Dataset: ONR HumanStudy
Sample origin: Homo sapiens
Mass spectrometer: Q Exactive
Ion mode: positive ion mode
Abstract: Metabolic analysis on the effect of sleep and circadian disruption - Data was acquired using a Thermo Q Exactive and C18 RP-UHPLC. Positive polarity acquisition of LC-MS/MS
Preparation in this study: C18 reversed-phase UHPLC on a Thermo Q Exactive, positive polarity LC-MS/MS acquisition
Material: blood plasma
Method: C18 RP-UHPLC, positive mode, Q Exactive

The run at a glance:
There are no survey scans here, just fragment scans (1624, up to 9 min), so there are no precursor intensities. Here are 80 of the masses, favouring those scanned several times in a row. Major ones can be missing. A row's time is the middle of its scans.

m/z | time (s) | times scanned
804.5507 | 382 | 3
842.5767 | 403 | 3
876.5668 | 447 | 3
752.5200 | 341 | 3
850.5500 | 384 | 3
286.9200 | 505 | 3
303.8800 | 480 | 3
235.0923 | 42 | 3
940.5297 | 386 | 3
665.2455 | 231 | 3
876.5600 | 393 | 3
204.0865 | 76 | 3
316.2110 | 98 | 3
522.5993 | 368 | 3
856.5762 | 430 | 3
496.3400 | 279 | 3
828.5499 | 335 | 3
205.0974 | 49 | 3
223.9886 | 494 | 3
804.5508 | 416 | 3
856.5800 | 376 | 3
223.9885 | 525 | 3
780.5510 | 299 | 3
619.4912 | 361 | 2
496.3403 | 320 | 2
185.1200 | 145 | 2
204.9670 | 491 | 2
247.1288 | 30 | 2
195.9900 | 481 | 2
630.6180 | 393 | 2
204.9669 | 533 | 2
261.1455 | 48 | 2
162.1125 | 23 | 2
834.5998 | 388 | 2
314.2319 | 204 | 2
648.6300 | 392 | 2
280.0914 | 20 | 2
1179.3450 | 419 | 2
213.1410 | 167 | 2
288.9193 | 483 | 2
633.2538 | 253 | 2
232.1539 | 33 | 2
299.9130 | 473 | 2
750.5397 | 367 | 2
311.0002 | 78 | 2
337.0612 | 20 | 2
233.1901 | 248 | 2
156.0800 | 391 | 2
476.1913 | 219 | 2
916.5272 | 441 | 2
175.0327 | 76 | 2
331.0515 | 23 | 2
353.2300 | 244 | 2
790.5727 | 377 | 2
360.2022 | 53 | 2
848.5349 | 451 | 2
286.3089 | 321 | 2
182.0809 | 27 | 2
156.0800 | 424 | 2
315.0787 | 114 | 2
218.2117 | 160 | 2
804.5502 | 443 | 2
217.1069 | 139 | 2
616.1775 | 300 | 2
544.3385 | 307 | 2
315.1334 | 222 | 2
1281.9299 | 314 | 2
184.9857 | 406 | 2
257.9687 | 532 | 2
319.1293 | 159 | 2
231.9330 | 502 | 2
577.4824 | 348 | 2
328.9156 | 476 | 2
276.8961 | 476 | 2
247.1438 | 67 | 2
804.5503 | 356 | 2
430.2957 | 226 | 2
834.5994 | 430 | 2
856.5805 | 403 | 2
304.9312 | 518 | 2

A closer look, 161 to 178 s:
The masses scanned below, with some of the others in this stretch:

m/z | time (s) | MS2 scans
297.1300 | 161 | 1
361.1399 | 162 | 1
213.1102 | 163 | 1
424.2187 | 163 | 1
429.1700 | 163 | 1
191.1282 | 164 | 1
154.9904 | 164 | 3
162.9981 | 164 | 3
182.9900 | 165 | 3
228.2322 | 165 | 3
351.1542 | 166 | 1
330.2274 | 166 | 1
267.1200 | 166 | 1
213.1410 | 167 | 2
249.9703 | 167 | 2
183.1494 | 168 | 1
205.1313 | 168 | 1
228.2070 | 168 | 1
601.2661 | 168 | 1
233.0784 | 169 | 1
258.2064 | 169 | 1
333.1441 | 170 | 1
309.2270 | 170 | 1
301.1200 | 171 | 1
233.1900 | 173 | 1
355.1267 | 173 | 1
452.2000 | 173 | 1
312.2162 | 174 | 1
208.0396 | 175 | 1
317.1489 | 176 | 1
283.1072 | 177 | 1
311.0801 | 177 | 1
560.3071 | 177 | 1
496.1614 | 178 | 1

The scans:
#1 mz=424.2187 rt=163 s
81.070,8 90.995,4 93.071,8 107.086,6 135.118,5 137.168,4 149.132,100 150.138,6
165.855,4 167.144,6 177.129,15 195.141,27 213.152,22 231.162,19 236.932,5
Composition C18H34NO10+; not identified further. Confidence 1.00.
Assigned peaks: 231.162 C15H21NO+•; 213.152 C15H19N+•; 149.132 C11H17+; 107.086 C8H11+; 93.071 C7H9+; 81.070 C6H9+

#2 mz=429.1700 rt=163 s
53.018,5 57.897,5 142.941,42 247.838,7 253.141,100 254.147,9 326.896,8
C18H30NaO10+; most likely C18H30O10 as [M+Na]+. No structure assigned. Another ion of the same compound would help confirm this. Confidence 0.74.
Assigned peaks: 253.141 C12H22NaO4+ (loss of C6H8O6)

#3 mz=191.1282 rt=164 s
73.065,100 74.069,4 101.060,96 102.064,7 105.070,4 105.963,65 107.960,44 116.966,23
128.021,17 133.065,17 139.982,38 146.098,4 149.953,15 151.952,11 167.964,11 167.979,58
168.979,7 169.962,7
Composition C9H19O4+; not identified further. A better scan would help confirm this. Some main peaks are unassigned, so the spectrum may be mixed.

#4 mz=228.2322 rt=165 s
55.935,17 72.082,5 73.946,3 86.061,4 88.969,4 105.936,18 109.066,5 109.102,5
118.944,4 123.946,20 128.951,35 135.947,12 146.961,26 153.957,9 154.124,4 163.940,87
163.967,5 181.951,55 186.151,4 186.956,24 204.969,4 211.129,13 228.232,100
Likely inorganic or metal-containing ion. Confidence 0.80.

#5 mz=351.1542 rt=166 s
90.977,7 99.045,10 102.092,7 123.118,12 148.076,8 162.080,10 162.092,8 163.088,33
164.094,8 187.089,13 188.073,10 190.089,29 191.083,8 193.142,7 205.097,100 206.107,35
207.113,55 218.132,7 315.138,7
Precursor loses C6H10O4 to 205.097. Fragments with one fitting formula: 102.092 C5H12NO+, 99.045 C5H7O2+. Formula: undetermined. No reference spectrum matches.

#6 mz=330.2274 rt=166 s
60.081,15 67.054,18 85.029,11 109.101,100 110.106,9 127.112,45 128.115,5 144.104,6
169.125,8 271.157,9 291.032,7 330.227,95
C17H32NO5+; most likely C17H31NO5 as [M+H]+. No structure assigned. Confidence 0.90.
Assigned peaks: 330.227 precursor; 127.112 C8H15O+; 109.101 C8H13+; 85.029 C4H5O2+; 67.054 C5H7+; 60.081 C3H10N+

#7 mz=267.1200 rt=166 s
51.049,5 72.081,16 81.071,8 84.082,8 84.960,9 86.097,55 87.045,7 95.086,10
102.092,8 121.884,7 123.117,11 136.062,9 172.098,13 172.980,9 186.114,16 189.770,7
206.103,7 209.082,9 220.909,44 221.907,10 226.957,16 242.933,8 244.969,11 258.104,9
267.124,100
Fragments with one fitting formula: 123.117 C9H15+, 102.092 C5H12NO+, 95.086 C7H11+, 87.045 C4H7O2+, 86.097 C5H12N+, 81.071 C6H9+, 72.081 C4H10N+. Possible markers: 86.097 (leucine or isoleucine immonium). Formula: undetermined. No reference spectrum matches.

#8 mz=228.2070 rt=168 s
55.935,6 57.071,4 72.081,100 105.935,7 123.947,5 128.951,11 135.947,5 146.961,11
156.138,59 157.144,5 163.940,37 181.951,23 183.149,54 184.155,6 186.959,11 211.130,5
Ion formula probably C12H26N3O+. A better scan would help confirm this. Confidence 0.90.
Assigned peaks: 183.149 C10H19N2O+ (loss of C2H7N); 156.138 C9H18NO+ (loss of C3H8N2); 72.081 C4H10N+ (loss of C8H16N2O); 57.071 C4H9+ (loss of C8H17N3O)

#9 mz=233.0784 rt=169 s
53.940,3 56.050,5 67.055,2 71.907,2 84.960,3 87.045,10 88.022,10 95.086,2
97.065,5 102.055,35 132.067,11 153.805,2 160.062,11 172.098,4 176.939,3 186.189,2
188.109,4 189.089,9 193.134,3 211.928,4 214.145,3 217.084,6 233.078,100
Composition C11H14NaO4+; not identified further. Another ion of the same compound would help confirm this.

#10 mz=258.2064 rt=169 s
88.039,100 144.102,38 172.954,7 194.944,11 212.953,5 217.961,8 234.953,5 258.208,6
C14H28NO3+; most likely C14H27NO3 as [M+H]+. No structure assigned. Confidence 0.71. Likely class: Carboxylic acids and derivatives. A better scan would help confirm this.
Assigned peaks: 258.208 precursor; 144.102 C7H14NO2+ (loss of C7H14O); 88.039 C3H6NO2+ (loss of C11H22O)

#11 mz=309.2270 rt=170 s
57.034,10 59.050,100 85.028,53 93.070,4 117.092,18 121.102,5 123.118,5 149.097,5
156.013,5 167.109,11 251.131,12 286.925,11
Tentatively PPG (5), CC(O)COC(C)COC(C)COC(C)COC(C)CO (C15H32O6, [M+H]+). Confidence 0.58. Likely class: Organooxygen compounds.
Assigned peaks: 123.118 C9H15+; 93.070 C7H9+; 85.028 C4H5O2+; 59.050 C3H7O+; 57.034 C3H5O+
Structure candidates for C15H32O6 [M+H]+, most likely first: PPG (5), CC(O)COC(C)COC(C)COC(C)COC(C)CO: 58%; CC(O)COCC(C)OC(C)COCC(C)OC(C)CO: 3%; other: 39%

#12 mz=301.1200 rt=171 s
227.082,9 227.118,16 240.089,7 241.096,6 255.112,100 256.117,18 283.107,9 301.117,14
C16H17N2O4+; most likely C16H16N2O4 as [M+H]+. No structure assigned. Confidence 0.83.
Assigned peaks: 301.117 precursor; 283.107 C16H15N2O3+ (loss of H2O); 255.112 C15H15N2O2+ (loss of CH2O2); 241.096 C14H13N2O2+ (loss of C2H4O2); 227.118 C14H15N2O+ (loss of C2H2O3); 227.082 C13H11N2O2+ (loss of C3H6O2)
Structure candidates for C16H16N2O4 [M+H]+, most likely first: C=CC1=C(C)C(=CC2=C(C)C(=CCC(=O)O)C(=O)N2)NC1=O (in silico): 5%; C=CC1=C(C)C(=O)NC1=CC1=C(C)C(=CCC(=O)O)C(=O)N1 (in silico): 5%; other: 90%

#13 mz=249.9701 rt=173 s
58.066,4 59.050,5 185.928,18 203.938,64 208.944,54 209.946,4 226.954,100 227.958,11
Likely inorganic or metal-containing ion. Confidence 0.80.

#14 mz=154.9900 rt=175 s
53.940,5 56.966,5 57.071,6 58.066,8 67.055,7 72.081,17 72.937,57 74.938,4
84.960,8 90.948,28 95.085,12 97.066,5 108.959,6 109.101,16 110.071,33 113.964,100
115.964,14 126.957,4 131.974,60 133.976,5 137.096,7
Reads as iron adduct ion (FeC4H7N2O+). Confidence 0.95.

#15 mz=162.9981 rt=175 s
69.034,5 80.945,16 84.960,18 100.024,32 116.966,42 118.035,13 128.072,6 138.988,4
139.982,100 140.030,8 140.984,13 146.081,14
Likely inorganic or metal-containing ion. A better scan would help confirm this. Confidence 0.78.

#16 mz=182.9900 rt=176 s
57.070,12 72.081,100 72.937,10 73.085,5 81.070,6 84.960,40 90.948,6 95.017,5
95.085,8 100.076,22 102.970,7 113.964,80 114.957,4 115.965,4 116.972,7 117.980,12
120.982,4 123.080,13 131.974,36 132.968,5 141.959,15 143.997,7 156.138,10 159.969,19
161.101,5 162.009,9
Likely inorganic or metal-containing ion. Confidence 0.80.

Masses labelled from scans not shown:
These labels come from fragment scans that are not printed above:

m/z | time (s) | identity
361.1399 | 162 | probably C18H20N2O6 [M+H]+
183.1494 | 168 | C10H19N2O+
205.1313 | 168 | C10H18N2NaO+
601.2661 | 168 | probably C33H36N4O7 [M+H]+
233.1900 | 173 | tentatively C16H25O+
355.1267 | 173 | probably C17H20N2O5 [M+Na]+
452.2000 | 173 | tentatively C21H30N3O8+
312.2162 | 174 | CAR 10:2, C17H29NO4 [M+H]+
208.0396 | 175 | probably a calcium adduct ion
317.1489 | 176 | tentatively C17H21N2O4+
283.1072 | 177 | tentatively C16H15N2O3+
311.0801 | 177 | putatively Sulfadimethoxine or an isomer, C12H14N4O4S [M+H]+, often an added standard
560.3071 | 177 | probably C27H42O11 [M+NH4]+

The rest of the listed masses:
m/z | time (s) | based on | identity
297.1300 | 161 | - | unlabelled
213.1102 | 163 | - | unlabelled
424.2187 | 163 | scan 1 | C18H34NO10+
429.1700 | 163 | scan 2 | probably C18H30O10 [M+Na]+
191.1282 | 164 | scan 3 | probably C9H19O4+ (the spectrum may be mixed)
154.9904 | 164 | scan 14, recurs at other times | probably an iron adduct ion (perhaps background, or a peak's tail)
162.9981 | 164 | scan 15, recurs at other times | probably an inorganic or metal-containing ion (perhaps background, or a peak's tail)
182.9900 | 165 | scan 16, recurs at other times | probably an inorganic or metal-containing ion (perhaps background, or a peak's tail)
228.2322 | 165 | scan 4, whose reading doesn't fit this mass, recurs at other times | unlabelled (perhaps background, or a peak's tail)
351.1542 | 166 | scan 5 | unlabelled
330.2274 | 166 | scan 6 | probably C17H31NO5 [M+H]+
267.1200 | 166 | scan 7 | unlabelled
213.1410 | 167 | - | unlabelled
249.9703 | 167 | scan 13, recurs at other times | probably an inorganic or metal-containing ion (perhaps background, or a peak's tail)
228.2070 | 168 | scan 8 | tentatively C12H26N3O+
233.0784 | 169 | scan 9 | probably C11H14NaO4+
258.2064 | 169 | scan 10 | probably C14H27NO3 [M+H]+
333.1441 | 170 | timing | probably [M+H]+ of the molecule that gives 355.1267 (C17H20N2O5)
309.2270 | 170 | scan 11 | tentatively PPG (5), C15H32O6 [M+H]+, usually a lab contaminant
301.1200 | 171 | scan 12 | probably C16H16N2O4 [M+H]+
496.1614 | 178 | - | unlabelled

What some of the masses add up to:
- At 173 s, 2 masses probably come from one molecule, C17H20N2O5: 355.1267 [M+Na]+ and 333.1441 [M+H]+.